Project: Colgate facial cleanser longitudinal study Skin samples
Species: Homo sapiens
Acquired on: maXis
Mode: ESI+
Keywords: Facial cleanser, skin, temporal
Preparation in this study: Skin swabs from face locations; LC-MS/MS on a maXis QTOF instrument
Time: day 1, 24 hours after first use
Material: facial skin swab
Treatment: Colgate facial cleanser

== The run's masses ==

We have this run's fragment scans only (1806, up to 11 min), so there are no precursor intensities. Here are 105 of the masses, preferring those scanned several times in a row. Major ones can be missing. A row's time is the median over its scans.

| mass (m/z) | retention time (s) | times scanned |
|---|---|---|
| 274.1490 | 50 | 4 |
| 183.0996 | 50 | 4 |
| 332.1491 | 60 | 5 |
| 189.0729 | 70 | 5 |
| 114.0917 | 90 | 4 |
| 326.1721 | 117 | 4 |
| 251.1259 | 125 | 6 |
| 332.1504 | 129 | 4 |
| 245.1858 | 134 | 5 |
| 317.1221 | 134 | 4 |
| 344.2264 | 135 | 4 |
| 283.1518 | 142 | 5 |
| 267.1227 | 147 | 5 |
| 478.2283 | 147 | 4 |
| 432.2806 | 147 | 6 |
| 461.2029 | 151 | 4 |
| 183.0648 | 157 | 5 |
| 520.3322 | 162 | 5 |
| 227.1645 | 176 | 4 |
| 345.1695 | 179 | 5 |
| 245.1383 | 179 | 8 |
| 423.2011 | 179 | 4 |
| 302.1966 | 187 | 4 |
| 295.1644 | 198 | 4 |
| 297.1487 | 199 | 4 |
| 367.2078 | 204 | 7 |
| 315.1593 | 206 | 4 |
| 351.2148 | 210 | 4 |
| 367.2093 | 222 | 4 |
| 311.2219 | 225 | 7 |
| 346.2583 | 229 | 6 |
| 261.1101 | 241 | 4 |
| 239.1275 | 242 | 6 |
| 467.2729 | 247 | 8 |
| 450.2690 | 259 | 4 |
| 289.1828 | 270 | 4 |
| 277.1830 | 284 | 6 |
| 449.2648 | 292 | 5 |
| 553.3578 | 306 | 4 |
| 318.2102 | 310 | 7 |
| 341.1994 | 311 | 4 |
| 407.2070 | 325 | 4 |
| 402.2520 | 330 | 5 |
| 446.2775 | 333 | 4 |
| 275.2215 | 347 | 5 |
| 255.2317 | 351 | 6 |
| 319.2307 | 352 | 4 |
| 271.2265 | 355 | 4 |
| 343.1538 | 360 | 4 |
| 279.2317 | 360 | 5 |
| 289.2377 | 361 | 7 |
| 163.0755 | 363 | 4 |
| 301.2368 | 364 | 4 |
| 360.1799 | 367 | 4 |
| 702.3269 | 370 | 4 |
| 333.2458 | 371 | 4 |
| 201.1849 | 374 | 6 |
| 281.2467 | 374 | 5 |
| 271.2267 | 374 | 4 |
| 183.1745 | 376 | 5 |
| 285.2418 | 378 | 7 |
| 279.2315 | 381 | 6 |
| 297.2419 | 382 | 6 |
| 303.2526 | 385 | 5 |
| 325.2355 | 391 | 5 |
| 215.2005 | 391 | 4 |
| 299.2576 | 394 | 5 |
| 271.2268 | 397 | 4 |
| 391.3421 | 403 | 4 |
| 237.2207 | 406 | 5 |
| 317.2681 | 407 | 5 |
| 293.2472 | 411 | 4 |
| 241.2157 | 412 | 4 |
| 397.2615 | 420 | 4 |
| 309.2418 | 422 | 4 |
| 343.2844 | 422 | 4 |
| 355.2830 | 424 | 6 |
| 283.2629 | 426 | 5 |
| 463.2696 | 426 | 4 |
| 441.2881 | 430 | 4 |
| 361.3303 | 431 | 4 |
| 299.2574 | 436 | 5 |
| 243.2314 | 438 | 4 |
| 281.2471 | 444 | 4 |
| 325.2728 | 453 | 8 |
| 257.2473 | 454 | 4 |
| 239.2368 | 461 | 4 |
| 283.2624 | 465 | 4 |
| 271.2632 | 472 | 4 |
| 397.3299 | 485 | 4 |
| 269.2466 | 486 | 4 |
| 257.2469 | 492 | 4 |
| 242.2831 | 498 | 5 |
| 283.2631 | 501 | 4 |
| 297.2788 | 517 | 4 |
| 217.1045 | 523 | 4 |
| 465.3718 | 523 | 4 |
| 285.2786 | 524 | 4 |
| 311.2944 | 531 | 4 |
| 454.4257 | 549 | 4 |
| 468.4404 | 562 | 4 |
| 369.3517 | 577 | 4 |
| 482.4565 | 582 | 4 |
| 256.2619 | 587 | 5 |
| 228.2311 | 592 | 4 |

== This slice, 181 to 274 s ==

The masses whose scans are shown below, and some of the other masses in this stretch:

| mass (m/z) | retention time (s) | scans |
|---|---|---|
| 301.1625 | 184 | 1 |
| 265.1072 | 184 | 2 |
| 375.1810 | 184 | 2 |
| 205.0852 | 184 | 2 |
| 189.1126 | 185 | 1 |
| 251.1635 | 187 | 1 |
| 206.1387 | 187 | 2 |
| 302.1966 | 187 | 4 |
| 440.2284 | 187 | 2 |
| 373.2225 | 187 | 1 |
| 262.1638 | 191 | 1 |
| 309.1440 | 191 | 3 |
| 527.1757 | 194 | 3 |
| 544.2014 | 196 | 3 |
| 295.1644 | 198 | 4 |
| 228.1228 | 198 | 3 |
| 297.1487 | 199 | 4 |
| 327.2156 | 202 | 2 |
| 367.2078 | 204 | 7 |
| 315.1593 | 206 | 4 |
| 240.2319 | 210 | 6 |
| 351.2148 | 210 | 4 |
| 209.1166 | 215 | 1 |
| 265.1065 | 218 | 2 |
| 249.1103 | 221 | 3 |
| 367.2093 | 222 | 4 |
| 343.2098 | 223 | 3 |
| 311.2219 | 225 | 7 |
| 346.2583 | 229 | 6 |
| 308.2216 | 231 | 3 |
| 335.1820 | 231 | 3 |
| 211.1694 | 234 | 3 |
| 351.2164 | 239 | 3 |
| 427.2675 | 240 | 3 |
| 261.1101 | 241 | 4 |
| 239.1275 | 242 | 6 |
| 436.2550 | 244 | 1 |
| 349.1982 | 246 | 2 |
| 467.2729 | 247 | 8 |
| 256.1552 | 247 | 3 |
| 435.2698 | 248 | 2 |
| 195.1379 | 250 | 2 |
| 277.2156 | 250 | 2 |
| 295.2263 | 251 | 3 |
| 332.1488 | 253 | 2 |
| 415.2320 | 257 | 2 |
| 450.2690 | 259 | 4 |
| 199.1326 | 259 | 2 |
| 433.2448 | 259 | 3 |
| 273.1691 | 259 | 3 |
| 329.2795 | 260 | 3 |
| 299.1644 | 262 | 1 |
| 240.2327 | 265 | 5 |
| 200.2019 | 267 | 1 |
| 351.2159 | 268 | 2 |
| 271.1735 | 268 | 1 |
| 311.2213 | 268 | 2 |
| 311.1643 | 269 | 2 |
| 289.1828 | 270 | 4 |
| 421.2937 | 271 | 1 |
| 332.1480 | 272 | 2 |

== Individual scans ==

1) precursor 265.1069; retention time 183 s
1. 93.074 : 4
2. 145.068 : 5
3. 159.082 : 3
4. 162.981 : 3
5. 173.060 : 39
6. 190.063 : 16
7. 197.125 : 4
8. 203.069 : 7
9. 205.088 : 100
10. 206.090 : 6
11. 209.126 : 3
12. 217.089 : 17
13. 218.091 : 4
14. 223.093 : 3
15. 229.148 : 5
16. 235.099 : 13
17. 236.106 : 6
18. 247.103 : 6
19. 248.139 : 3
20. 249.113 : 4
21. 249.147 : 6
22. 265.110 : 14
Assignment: Composition C14H17O5+; not identified further. This scan alone may not settle the call.
Annotated peaks: 265.110 C14H17O5+ precursor | 205.088 C12H13O3+ (C2H4O2 lost) | 203.069 C12H11O3+ (C2H6O2 lost) | 173.060 C11H9O2+ (C3H8O3 lost)

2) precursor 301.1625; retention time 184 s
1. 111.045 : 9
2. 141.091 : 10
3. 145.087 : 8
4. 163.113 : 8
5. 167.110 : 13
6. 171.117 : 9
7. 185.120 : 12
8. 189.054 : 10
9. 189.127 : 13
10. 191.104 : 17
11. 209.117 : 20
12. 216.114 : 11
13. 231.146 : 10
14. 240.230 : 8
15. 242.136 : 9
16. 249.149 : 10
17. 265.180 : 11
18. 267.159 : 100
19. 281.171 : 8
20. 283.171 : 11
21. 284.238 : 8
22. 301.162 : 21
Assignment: Ion formula probably C15H25O6+. Another ion of the same compound would help confirm this.

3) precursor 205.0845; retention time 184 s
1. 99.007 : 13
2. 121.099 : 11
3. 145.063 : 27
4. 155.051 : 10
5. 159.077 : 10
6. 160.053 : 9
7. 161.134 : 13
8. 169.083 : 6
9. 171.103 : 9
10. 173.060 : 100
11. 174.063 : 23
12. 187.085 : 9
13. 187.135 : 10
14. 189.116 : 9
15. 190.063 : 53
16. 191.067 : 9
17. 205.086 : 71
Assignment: Likely formula C12H12O3 ([M+H]+, ion C12H13O3+).
Annotated peaks: 205.086 C12H13O3+ precursor | 173.060 C11H9O2+ (CH4O lost) | 99.007 C4H3O3+ (C8H10 lost)

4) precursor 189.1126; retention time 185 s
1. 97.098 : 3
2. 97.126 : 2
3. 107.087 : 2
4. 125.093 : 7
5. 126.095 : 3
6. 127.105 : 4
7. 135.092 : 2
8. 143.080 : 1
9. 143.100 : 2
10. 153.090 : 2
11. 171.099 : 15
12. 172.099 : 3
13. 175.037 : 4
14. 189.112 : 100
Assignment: Likely formula C9H16O4 ([M+H]+, ion C9H17O4+).

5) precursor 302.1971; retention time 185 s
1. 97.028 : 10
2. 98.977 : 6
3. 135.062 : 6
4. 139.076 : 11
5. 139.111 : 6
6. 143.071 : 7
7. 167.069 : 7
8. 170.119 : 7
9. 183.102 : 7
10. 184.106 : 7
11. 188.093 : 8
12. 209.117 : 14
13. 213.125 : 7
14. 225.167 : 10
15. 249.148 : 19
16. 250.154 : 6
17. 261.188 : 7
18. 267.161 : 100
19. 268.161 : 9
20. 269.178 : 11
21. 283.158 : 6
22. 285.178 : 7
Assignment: Ion formula probably C15H28NO5+.
Annotated peaks: 267.161 C15H23O4+ (H2O + NH3 lost) | 249.148 C15H21O3+ (2 H2O + NH3 lost) | 209.117 C12H17O3+ | 188.093 C8H14NO4+ (C7H14O lost) | 183.102 C10H15O3+ (C5H13NO2 lost) | 170.119 C9H16NO2+ (C6H12O3 lost) | 143.071 C7H11O3+ (C8H17NO2 lost) | 139.111 C9H15O+ (C6H13NO4 lost) | 139.076 C8H11O2+ (C7H17NO3 lost) | 97.028 C5H5O2+

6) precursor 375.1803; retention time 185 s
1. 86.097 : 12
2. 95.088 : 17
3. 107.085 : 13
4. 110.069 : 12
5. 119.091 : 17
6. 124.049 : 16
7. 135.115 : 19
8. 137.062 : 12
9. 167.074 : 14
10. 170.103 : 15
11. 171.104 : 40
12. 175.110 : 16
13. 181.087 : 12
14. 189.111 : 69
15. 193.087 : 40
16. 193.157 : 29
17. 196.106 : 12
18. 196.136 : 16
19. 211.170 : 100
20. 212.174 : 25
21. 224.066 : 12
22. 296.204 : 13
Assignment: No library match. No confident formula. By mass alone: 86.097 C5H12N+.

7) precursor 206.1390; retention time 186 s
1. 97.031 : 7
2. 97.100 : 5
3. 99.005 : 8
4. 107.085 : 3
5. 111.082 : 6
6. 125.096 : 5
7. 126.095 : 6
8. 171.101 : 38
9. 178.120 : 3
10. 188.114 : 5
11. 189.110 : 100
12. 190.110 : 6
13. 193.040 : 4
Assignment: Elutes with scan 4, and together they fit one molecule, C9H16O4, as [M+H]+ there and [M+NH4]+ here. The ion is then C9H20NO4+.

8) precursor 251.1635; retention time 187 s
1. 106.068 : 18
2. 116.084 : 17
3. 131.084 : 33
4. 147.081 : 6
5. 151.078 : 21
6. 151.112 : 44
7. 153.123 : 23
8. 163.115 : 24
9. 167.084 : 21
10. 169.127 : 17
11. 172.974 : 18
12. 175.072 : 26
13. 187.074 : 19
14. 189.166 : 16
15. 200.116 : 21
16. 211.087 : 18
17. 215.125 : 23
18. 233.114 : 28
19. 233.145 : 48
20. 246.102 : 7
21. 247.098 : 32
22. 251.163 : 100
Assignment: Composition C15H23O3+; not identified further. This scan alone may not settle the call. Much of the strong signal is not assigned to this ion.

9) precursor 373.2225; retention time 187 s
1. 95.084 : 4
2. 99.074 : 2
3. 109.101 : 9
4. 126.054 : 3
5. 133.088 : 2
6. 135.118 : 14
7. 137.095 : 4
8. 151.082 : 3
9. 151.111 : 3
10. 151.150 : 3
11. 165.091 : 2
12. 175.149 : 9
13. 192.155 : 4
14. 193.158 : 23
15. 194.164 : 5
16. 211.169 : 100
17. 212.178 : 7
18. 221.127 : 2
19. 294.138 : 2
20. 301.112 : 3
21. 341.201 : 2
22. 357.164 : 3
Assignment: Tentatively CC1=C(CCC(C)OC2OC(CO)C(O)C(O)C2O)C(C)(C)CC(=O)C1 or a related isomer (C19H32O7, [M+H]+). Class: Fatty Acyls.
Annotated peaks: 211.169 C13H23O2+ (C6H10O5 lost) | 193.158 C13H21O+ (C6H12O6 lost) | 175.149 C13H19+ (C6H14O7 lost) | 137.095 C9H13O+ | 135.118 C10H15+ | 109.101 C8H13+

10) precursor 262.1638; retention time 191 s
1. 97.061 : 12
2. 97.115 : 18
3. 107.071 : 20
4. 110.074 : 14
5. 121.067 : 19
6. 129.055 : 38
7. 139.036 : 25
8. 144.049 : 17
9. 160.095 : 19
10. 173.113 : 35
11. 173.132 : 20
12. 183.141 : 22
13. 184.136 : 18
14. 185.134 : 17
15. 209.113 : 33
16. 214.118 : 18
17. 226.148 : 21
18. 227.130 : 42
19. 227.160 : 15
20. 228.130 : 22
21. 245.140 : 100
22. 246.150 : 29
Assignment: Ion formula probably C12H24NO5+. Much of the strong signal is not assigned to this ion.

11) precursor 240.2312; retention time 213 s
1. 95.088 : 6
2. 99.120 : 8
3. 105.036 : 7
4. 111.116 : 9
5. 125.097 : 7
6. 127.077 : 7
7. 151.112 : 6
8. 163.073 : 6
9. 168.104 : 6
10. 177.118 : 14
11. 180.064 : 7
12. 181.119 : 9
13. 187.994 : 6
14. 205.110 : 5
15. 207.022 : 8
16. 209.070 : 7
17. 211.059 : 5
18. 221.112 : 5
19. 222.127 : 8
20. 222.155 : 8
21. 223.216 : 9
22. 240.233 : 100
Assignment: Ion formula probably C15H30NO+. This scan alone may not settle the call.

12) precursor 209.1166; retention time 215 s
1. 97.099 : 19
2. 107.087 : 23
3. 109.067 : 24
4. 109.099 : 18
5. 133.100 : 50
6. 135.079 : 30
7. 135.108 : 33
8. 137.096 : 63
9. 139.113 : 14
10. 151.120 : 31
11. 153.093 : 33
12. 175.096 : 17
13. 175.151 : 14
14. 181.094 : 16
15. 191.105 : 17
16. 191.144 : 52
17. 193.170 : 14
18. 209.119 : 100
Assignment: Ion formula probably C12H17O3+. This scan alone may not settle the call. Much of the strong signal is not assigned to this ion.

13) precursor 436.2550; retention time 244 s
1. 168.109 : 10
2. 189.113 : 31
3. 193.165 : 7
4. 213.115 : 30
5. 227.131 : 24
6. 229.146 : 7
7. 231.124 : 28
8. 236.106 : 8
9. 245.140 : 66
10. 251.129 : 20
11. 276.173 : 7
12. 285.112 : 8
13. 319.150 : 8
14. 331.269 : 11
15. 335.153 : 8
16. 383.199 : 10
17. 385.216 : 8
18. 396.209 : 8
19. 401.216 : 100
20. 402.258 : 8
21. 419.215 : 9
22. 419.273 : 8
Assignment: Ion formula probably C20H38NO9+. Another ion of the same compound would help confirm this.
Annotated peaks: 401.216 C20H33O8+ (H2O + NH3 lost) | 245.140 C12H21O5+ (C8H17NO4 lost) | 236.106 C16H14NO+ | 231.124 C11H19O5+ | 189.113 C9H17O4+

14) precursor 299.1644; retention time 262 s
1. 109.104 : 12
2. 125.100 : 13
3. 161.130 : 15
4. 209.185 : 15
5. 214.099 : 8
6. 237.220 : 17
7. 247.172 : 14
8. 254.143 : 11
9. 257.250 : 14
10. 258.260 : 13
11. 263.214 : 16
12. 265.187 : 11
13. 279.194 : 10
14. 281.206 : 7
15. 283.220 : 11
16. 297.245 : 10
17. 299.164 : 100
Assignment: Ion formula probably C19H23O3+. This scan alone may not settle the call. Much of the strong signal is not assigned to this ion.

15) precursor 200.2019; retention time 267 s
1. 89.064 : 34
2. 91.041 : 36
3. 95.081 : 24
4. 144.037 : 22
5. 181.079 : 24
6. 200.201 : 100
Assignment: Ion formula probably C12H26NO+. This scan alone may not settle the call.

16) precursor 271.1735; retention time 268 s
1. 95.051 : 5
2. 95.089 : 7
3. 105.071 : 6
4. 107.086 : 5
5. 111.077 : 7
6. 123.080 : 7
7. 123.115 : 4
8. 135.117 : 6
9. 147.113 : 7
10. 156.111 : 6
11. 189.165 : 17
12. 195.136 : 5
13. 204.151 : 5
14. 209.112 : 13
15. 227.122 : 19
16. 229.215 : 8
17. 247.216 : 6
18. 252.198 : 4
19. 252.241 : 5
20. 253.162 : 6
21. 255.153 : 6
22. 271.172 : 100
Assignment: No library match. No confident formula. By mass alone: 147.113 C6H15N2O2+, 135.117 C10H15+, 107.086 C8H11+.

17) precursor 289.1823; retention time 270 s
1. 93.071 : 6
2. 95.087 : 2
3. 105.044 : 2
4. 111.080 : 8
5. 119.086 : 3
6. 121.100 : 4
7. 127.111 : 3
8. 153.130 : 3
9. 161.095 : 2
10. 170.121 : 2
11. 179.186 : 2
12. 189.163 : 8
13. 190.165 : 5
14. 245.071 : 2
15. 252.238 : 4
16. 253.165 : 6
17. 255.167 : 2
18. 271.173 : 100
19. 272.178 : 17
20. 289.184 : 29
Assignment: Ion formula probably C15H29O3S+. This scan alone may not settle the call.
Candidates for C15H28O3S [M+H]+, with the chance of each: CCCCCCCC1(O)CC2CCCC(C1)S2(=O)=O (13%) | CCCCCCCCC1(O)CC2CCC(C1)S2(=O)=O (10%) | CC(C)CSCC(O)C1CCOC2(CCOCC2)C1 (3%) | something else (74%)
Annotated peaks: 289.184 C15H29O3S+ precursor | 271.173 C15H27O2S+ (H2O lost) | 253.165 C15H25OS+ (2 H2O lost) | 189.163 C14H21+ | 111.080 C7H11O+ (C8H18O2S lost) | 93.071 C7H9+

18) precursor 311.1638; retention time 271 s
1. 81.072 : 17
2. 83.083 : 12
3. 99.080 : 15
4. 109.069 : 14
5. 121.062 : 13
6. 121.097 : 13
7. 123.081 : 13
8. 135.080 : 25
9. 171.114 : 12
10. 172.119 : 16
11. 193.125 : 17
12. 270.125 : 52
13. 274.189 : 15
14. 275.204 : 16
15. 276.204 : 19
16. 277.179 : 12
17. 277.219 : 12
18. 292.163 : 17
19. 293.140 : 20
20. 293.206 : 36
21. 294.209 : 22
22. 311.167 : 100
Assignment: Ion formula probably C20H23O3+. Much of the strong signal is not assigned to this ion.

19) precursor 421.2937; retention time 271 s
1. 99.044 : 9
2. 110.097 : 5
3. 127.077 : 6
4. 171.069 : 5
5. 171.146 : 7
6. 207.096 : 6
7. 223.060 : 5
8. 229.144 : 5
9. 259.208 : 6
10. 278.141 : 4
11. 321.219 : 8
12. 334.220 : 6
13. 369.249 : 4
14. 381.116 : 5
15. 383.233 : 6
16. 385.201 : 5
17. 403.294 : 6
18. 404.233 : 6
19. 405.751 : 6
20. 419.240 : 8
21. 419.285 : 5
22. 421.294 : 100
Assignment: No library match. No confident formula. By mass alone: 127.077 C7H11O2+, 110.097 C7H12N+.

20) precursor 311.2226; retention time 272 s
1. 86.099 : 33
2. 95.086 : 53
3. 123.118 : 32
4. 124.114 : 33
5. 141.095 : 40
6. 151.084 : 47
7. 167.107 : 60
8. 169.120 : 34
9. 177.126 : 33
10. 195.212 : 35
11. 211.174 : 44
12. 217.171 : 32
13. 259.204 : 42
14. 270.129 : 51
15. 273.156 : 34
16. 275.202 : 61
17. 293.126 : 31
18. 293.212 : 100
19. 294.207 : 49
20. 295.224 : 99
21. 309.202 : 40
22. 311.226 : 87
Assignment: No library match. No confident formula. Mass differences fit H2O to 293.212, 2 H2O to 275.202. By mass alone: 123.118 C9H15+, 95.086 C7H11+.

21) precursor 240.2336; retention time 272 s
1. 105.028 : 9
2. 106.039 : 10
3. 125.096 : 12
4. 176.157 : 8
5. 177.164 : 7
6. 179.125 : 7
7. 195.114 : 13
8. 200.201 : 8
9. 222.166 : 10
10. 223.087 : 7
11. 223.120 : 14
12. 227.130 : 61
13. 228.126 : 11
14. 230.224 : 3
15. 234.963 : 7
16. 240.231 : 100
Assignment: Ion formula probably C15H30NO+. This scan alone may not settle the call.

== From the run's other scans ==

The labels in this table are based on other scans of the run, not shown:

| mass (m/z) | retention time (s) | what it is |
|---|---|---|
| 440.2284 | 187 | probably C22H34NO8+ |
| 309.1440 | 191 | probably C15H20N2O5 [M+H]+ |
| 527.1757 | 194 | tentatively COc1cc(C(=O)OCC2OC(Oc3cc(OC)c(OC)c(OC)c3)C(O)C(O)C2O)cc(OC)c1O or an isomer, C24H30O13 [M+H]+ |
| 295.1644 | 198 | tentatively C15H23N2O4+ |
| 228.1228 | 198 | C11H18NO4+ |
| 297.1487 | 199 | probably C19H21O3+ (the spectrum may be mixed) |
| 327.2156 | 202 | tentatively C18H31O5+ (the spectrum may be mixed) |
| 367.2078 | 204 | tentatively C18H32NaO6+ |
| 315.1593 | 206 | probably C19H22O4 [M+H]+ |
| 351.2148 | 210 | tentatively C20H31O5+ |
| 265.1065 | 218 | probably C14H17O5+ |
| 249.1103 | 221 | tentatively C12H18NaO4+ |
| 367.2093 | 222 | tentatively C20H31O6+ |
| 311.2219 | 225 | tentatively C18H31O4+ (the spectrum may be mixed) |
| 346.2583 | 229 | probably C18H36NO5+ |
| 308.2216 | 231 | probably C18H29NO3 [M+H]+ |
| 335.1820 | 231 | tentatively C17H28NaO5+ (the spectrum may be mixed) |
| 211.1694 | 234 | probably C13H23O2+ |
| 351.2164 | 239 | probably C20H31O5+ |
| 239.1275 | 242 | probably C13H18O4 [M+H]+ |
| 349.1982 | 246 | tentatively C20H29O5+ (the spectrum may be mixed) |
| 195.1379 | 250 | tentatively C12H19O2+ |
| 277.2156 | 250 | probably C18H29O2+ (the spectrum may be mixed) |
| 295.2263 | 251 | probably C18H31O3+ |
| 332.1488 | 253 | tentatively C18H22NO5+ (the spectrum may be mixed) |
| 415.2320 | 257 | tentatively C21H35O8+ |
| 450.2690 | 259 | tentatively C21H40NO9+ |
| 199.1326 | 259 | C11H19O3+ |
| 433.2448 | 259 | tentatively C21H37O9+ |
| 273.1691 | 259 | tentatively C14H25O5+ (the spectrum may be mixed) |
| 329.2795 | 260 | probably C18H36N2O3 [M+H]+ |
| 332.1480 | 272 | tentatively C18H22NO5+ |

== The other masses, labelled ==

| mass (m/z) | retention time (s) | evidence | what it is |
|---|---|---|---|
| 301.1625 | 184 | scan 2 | tentatively C15H25O6+ |
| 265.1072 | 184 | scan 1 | probably C14H17O5+ |
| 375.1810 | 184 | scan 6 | unassigned |
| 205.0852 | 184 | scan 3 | probably C12H12O3 [M+H]+ |
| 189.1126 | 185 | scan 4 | probably C9H16O4 [M+H]+ |
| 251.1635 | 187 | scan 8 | probably C15H23O3+ (the spectrum may be mixed) |
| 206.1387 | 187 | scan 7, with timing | probably [M+NH4]+ of the molecule that gives 189.1126 (C9H16O4) |
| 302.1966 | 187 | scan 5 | tentatively C15H28NO5+ |
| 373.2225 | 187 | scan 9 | tentatively CC1=C(CCC(C)OC2OC(CO)C(O)C(O)C2O)C(C)(C)CC(=O)C1 or an isomer, C19H32O7 [M+H]+ |
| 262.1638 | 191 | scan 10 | tentatively C12H24NO5+ (the spectrum may be mixed) |
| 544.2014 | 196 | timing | probably [M+NH4]+ of the molecule that gives 527.1757 (C24H30O13) |
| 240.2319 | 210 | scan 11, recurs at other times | tentatively C15H30NO+ (perhaps background, or a peak's tail) |
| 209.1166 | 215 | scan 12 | tentatively C12H17O3+ (the spectrum may be mixed) |
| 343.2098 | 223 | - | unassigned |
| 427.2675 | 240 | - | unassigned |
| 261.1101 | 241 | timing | probably [M+Na]+ of the molecule that gives 239.1275 (C13H18O4) |
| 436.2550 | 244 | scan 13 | tentatively C20H38NO9+ |
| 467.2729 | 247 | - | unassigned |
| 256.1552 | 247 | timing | probably [M+NH4]+ of the molecule that gives 239.1275 (C13H18O4) |
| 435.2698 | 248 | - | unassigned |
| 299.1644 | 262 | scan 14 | tentatively C19H23O3+ (the spectrum may be mixed) |
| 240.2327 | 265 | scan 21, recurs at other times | tentatively C15H30NO+ (perhaps background, or a peak's tail) |
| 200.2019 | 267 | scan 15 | tentatively C12H26NO+ |
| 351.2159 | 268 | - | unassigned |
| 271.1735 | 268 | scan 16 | unassigned |
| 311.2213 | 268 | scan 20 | unassigned |
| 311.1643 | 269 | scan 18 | tentatively C20H23O3+ (the spectrum may be mixed) |
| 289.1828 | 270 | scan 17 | tentatively C15H29O3S+ |
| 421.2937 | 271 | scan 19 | unassigned |

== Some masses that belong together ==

- At 185 s, 2 masses probably come from one molecule, C9H16O4: 189.1126 [M+H]+ and 206.1387 [M+NH4]+.
- At 194 s, 2 masses probably come from one molecule, tentatively COc1cc(C(=O)OCC2OC(Oc3cc(OC)c(OC)c(OC)c3)C(O)C(O)C2O)cc(OC)c1O or an isomer (C24H30O13): 527.1757 [M+H]+ and 544.2014 [M+NH4]+.
- At 242 s, 3 masses probably come from one molecule, C13H18O4: 239.1275 [M+H]+, 261.1101 [M+Na]+ and 256.1552 [M+NH4]+.